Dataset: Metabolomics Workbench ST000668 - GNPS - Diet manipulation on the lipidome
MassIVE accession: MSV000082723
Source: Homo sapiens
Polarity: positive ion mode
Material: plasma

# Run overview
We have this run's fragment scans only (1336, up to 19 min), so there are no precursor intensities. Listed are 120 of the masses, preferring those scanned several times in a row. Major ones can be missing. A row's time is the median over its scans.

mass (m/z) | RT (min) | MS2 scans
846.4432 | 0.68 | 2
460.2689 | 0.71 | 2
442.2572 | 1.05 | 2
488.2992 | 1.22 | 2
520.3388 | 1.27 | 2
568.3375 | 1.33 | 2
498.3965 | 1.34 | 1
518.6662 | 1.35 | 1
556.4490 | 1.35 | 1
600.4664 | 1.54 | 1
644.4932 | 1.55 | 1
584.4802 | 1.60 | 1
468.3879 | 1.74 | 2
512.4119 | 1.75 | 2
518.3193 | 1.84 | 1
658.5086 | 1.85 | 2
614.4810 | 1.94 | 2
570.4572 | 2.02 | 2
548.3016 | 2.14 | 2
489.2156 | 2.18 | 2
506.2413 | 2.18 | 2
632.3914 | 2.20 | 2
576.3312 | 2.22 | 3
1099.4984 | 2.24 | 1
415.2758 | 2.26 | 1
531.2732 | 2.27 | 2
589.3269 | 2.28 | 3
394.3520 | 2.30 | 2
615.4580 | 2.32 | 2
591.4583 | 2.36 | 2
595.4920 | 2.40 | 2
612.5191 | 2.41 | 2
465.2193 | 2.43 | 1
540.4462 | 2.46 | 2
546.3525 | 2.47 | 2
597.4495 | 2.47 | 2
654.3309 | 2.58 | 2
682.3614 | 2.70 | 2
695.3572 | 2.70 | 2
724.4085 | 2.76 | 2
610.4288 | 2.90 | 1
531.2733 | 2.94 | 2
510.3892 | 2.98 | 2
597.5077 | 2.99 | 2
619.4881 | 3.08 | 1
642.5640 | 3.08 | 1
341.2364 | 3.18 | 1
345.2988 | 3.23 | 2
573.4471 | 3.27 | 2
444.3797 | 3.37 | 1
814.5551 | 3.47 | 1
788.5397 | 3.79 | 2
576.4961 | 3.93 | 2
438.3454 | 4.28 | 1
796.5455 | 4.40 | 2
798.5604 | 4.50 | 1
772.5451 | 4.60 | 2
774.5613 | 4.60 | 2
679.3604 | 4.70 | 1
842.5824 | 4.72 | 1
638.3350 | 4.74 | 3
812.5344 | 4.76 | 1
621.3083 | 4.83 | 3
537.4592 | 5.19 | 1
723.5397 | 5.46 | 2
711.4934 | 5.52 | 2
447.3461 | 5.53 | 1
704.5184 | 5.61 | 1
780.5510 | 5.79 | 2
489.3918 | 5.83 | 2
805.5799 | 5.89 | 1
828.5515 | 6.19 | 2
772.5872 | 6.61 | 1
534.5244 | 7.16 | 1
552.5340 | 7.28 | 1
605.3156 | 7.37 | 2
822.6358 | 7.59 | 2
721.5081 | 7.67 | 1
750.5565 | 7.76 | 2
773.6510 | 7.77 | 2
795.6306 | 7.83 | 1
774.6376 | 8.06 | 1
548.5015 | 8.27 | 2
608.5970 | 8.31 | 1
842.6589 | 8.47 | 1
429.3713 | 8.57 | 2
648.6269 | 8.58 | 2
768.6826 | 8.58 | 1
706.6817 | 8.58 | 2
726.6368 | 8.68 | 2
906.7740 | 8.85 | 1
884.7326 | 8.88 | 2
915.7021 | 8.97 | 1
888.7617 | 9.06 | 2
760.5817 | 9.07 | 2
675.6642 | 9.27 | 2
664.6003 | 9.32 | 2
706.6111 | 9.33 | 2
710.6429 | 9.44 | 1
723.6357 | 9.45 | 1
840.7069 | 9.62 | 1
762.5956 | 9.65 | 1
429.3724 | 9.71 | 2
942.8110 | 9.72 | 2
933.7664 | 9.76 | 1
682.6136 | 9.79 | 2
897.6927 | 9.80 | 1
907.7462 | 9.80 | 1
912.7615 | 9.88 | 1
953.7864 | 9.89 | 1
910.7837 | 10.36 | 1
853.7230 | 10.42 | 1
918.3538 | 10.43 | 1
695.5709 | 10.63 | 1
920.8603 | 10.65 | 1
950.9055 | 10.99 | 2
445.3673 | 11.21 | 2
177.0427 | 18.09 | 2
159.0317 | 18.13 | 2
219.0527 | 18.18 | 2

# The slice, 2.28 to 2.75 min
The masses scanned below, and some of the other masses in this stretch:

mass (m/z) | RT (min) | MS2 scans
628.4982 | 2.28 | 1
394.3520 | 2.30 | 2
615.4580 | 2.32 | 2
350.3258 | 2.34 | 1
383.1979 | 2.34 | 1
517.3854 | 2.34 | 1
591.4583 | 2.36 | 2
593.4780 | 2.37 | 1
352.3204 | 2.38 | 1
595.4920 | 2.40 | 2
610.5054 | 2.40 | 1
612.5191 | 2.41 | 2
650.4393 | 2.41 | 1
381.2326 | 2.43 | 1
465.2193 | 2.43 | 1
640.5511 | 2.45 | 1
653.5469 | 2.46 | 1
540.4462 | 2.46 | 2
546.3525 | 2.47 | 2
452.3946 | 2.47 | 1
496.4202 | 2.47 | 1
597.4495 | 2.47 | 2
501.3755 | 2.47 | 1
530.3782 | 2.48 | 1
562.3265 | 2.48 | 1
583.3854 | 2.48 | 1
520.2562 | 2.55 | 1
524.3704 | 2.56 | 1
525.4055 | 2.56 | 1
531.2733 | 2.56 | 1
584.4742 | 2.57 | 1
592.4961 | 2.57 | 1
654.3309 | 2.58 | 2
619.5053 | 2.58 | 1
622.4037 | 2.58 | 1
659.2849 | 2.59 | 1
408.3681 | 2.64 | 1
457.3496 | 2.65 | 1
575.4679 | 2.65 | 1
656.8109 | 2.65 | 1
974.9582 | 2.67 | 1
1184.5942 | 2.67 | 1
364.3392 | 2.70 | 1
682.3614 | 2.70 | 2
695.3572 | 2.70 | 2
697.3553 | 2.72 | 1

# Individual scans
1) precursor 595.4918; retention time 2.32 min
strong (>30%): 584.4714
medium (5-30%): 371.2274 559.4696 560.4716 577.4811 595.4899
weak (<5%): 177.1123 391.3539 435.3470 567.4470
Composition C36H67O6+; not identified further. Another ion of the same compound would help confirm this. Some main peaks are unassigned, so the spectrum may be mixed.

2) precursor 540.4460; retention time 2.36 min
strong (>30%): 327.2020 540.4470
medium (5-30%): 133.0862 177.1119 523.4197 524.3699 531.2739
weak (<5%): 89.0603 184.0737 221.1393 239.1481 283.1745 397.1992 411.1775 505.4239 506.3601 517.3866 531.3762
C28H62NO8+; most likely C28H58O8 as [M+NH4]+. No structure assigned. Confidence 0.80.
Peak assignments:
  540.4470 = precursor
  523.4197 = C28H59O8+ loss of NH3
  327.2020 = C14H31O8+
Chance of each structure for C28H58O8 [M+NH4]+:
  CCCCCCCCCCCCCCOCCOCCOCCOCCOCCOCCOCCO (41%)
  CCCCCCCCCCCCC(C)OCCOCCOCCOCCOCCOCCOCCO (in silico) (6%)
  other (53%)

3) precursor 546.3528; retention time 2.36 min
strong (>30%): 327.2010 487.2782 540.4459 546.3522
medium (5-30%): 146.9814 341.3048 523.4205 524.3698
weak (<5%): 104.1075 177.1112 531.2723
C26H54NNaO7P+; most likely C26H54NO7P as [M+Na]+. No structure assigned.

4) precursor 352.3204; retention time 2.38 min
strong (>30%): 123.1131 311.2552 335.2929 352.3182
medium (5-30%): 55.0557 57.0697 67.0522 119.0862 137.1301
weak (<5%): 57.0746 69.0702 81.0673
Ion formula probably C22H42NO2+. This scan alone may not settle the call. Some main peaks are unassigned, so the spectrum may be mixed.

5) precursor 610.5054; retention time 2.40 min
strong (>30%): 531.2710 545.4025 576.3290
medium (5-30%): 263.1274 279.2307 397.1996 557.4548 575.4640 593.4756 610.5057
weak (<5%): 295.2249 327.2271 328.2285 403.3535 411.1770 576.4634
Ion formula probably C36H68NO6+. Some main peaks are unassigned, so the spectrum may be mixed.

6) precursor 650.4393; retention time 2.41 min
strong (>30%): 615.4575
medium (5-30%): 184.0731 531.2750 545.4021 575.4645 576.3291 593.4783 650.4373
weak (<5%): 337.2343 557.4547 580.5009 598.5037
Ion formula probably C33H65NO9P+. This scan alone may not settle the call. Some main peaks are unassigned, so the spectrum may be mixed.

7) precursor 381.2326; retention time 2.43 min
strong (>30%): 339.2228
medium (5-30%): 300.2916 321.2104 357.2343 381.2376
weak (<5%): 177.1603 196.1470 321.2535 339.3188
Neutral losses: C2H2O to 339.2228, C2H4O2 to 321.2104.

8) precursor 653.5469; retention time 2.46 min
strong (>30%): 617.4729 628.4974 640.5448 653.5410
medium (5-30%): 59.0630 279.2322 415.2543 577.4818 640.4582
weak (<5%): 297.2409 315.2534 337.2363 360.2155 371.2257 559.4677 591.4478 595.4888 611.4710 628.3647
Composition C38H73N2O6+; not identified further. Another ion of the same compound would help confirm this. Some main peaks are unassigned, so the spectrum may be mixed.

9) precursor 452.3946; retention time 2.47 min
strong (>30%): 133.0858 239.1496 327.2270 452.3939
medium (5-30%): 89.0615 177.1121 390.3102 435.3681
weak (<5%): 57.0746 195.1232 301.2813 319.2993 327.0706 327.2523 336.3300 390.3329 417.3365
[M+NH4]+ of C24H50O6; a weak lead is CCCCCCCCCCCCCCOCCOCCOCCOCCOCCO or something close to it. Confidence 0.50. Class: Organooxygen compounds.
Peak assignments:
  452.3939 = precursor
  435.3681 = C24H51O6+ loss of NH3
  239.1496 = C10H23O6+
Chance of each structure for C24H50O6 [M+NH4]+:
  CCCCCCCCCCCCCCOCCOCCOCCOCCOCCO (43%)
  CCCCCCCCCCCCC(C)OCCOCCOCCOCCOCCO (in silico) (5%)
  other (52%)

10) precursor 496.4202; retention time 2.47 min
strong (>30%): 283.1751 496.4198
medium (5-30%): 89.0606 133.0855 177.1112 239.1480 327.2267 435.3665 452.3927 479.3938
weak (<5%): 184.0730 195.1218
C26H58NO7+; most likely C26H54O7 as [M+NH4]+. No structure assigned. Confidence 0.97. Class: Organooxygen compounds.
Peak assignments:
  496.4198 = precursor
  479.3938 = C26H55O7+ loss of NH3
  435.3665 = C24H51O6+ loss of C2H7NO
  283.1751 = C12H27O7+
  239.1480 = C10H23O6+

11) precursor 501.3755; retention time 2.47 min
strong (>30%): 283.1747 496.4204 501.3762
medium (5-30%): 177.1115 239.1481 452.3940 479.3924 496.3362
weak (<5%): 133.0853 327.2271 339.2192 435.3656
Appears at about the same time as scan 10, and together they fit one molecule, C26H54O7, as [M+NH4]+ there and [M+Na]+ here. That would make the ion C26H54NaO7+.

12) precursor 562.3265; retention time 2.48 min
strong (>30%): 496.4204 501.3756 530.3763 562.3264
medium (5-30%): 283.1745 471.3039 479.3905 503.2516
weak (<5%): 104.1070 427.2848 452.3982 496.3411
Elutes with scan 3, and together they fit one molecule, C26H54NO7P, as [M+Na]+ there and [M+K]+ here. That would make the ion C26H54KNO7P+.

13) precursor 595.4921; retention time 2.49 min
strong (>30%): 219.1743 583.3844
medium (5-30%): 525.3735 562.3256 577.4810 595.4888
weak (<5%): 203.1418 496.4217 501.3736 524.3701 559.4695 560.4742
Composition C36H67O6+; not identified further. Another ion of the same compound would help confirm this. Confidence 0.94.
Peak assignments:
  595.4888 = precursor
  577.4810 = C36H65O5+ loss of H2O
  219.1743 = C15H23O+

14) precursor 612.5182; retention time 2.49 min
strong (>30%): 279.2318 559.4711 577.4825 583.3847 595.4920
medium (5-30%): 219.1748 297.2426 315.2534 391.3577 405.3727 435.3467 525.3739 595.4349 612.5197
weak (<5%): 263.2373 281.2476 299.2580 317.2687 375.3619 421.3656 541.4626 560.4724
C36H70NO6+; most likely C36H66O6 as [M+NH4]+. No structure assigned. Confidence 0.84.
Peak assignments:
  612.5197 = precursor
  595.4920 = C36H67O6+ loss of NH3
  577.4825 = C36H65O5+ loss of H2O + NH3
  559.4711 = C36H63O4+ loss of 2 H2O + NH3
  405.3727 = C27H49O2+
  391.3577 = C26H47O2+
  315.2534 = C18H35O4+
  297.2426 = C18H33O3+
  279.2318 = C18H31O2+
  263.2373 = C18H31O+
  219.1748 = C15H23O+

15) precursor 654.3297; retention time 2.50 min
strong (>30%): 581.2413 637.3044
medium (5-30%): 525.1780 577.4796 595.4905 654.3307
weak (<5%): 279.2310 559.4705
Tentatively CC(C)(C)c1ccc(OP2(=O)OCC3(CO2)COP(=O)(Oc2ccc(C(C)(C)C)cc2C(C)(C)C)OC3)c(C(C)(C)C)c1 (C33H50O8P2, [M+NH4]+). Confidence 0.62.
Peak assignments:
  654.3307 = precursor
  637.3044 = C33H51O8P2+ loss of NH3
  581.2413 = C29H43O8P2+ loss of C4H11N
  525.1780 = C25H35O8P2+
Chance of each structure for C33H50O8P2 [M+NH4]+:
  CC(C)(C)c1ccc(OP2(=O)OCC3(CO2)COP(=O)(Oc2ccc(C(C)(C)C)cc2C(C)(C)C)OC3)c(C(C)(C)C)c1 (62%)
  other (38%)

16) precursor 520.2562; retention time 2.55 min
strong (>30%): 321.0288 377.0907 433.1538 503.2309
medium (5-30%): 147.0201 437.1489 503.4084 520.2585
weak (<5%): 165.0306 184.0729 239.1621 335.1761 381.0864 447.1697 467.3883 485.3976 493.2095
Neutral losses: NH3 to 503.2309. Formula candidates: C28H39KN3O4+ 0.90. Top candidate: [M+K]+ of C28H39N3O4. If C28H39KN3O4+: assigned ions: 503.2309 C28H36KN2O4+, 433.1538 C23H26KN2O4+, 377.0907 C19H18KN2O4+, 321.0288 C15H10KN2O4+, 165.0306 C7H10KO2+, 147.0201 C7H8KO+.

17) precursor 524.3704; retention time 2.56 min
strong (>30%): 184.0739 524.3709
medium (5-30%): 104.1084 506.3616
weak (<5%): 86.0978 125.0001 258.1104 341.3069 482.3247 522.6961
Lipid LPC 18:0 (C26H54NO7P, [M+H]+), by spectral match.
Peak assignments:
  524.3709 = precursor
  506.3616 = C26H53NO6P+ loss of H2O
  184.0739 = C5H15NO4P+
  125.0001 = C2H6O4P+

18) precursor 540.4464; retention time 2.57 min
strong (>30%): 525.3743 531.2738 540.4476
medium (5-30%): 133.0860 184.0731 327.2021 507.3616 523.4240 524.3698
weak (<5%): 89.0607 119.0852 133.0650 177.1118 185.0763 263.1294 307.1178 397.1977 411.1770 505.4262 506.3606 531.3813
Ion formula probably C28H62NO8+. Some main peaks are unassigned, so the spectrum may be mixed.

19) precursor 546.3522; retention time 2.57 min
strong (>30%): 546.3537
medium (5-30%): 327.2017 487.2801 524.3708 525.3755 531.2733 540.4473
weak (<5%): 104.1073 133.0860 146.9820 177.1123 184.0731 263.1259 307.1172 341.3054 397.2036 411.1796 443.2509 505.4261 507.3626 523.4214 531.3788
C26H54NNaO7P+; most likely C26H54NO7P as [M+Na]+. No structure assigned.

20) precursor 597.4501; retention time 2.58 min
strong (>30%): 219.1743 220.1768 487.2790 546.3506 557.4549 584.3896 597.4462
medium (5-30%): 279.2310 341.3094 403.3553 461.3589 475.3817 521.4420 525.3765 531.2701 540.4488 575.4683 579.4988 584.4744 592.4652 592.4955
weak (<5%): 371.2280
Ion formula probably C36H62NaO5+. Another ion of the same compound would help confirm this. Some main peaks are unassigned, so the spectrum may be mixed.

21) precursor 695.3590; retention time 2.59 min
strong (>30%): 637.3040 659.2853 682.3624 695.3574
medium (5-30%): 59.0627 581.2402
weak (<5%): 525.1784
Ion formula probably C35H57N2O8P2+. Another ion of the same compound would help confirm this. Some main peaks are unassigned, so the spectrum may be mixed.

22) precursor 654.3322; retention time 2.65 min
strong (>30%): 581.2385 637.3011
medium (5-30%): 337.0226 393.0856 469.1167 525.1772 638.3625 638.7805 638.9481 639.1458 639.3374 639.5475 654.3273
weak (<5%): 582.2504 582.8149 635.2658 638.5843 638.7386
Tentatively CC(C)(C)c1ccc(OP2(=O)OCC3(CO2)COP(=O)(Oc2ccc(C(C)(C)C)cc2C(C)(C)C)OC3)c(C(C)(C)C)c1 (C33H50O8P2, [M+NH4]+). Confidence 0.61.
Peak assignments:
  654.3273 = precursor
  637.3011 = C33H51O8P2+ loss of NH3
  581.2385 = C29H43O8P2+ loss of C4H11N
  525.1772 = C25H35O8P2+
  469.1167 = C21H27O8P2+
  393.0856 = C15H23O8P2+
  337.0226 = C11H15O8P2+
Chance of each structure for C33H50O8P2 [M+NH4]+:
  CC(C)(C)c1ccc(OP2(=O)OCC3(CO2)COP(=O)(Oc2ccc(C(C)(C)C)cc2C(C)(C)C)OC3)c(C(C)(C)C)c1 (61%)
  other (39%)

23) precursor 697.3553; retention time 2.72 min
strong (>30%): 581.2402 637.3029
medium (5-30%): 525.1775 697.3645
Formula candidates: C39H53O11+ 0.12.

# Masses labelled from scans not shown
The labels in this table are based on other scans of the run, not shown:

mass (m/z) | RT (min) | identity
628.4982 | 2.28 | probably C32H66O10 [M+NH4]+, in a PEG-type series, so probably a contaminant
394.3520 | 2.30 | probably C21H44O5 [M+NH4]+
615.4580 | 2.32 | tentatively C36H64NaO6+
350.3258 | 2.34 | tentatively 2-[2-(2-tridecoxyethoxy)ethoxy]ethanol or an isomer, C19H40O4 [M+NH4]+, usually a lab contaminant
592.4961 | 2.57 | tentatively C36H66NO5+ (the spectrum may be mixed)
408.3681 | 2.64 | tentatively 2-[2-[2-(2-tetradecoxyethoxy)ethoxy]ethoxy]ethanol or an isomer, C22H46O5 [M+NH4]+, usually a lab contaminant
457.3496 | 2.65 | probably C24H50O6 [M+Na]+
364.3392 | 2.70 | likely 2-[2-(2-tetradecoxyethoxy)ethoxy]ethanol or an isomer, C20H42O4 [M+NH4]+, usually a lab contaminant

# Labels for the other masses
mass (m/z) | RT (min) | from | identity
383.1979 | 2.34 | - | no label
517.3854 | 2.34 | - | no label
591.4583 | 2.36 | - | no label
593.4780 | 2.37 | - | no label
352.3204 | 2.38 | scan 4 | tentatively C22H42NO2+ (the spectrum may be mixed)
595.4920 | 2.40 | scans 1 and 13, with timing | probably [M+H]+ of the molecule that gives 612.5191 (C36H66O6)
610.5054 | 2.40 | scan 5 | tentatively C36H68NO6+ (the spectrum may be mixed)
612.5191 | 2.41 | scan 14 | probably C36H66O6 [M+NH4]+
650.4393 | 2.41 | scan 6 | tentatively C33H65NO9P+ (the spectrum may be mixed)
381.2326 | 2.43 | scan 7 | no label
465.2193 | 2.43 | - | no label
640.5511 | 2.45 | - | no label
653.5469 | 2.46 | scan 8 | probably C38H73N2O6+ (the spectrum may be mixed)
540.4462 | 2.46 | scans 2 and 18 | probably C28H58O8 [M+NH4]+, in a PEG-type series, so probably a contaminant
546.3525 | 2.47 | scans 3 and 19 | probably C26H54NO7P [M+Na]+
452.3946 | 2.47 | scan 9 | tentatively CCCCCCCCCCCCCCOCCOCCOCCOCCOCCO or an isomer, C24H50O6 [M+NH4]+, usually a lab contaminant
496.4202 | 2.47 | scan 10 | probably C26H54O7 [M+NH4]+, in a PEG-type series, so probably a contaminant
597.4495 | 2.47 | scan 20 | tentatively C36H62NaO5+ (the spectrum may be mixed)
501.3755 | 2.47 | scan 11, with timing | probably [M+Na]+ of the molecule that gives 496.4202 (C26H54O7), in a PEG-type series, so probably a contaminant
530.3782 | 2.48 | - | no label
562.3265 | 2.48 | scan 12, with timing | probably [M+K]+ of the molecule that gives 524.3704 (putatively LPC 18:0)
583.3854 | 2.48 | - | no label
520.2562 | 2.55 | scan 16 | no label
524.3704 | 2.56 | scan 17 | putatively LPC 18:0, C26H54NO7P [M+H]+
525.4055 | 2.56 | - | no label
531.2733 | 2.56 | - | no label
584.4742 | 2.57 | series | likely an ethoxylated polymer, in a series with steps of C2H4O
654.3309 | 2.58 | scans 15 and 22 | tentatively CC(C)(C)c1ccc(OP2(=O)OCC3(CO2)COP(=O)(Oc2ccc(C(C)(C)C)cc2C(C)(C)C)OC3)c(C(C)(C)C)c1, C33H50O8P2 [M+NH4]+, usually a lab contaminant
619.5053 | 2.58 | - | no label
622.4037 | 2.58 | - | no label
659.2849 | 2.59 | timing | probably [M+Na]+ of the molecule that gives 654.3309 (C33H50O8P2), usually a lab contaminant
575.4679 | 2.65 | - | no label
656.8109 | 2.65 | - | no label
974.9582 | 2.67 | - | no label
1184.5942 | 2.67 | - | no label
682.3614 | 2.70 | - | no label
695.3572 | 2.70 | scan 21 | tentatively C35H57N2O8P2+ (the spectrum may be mixed)
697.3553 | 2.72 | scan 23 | no label

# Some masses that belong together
- At 2.41 min, 2 masses probably come from one molecule, C36H66O6: 612.5191 [M+NH4]+ and 595.4920 [M+H]+.
- At 2.47 min, 2 masses probably come from one molecule, C26H54O7, in a PEG-type series, so probably a contaminant: 496.4202 [M+NH4]+ and 501.3755 [M+Na]+.
- At 2.56 min, 2 masses probably come from one molecule, putatively LPC 18:0 (C26H54NO7P): 524.3704 [M+H]+ and 562.3265 [M+K]+.
- At 2.58 min, 2 masses probably come from one molecule, tentatively CC(C)(C)c1ccc(OP2(=O)OCC3(CO2)COP(=O)(Oc2ccc(C(C)(C)C)cc2C(C)(C)C)OC3)c(C(C)(C)C)c1 (C33H50O8P2), usually a lab contaminant: 654.3309 [M+NH4]+ and 659.2849 [M+Na]+.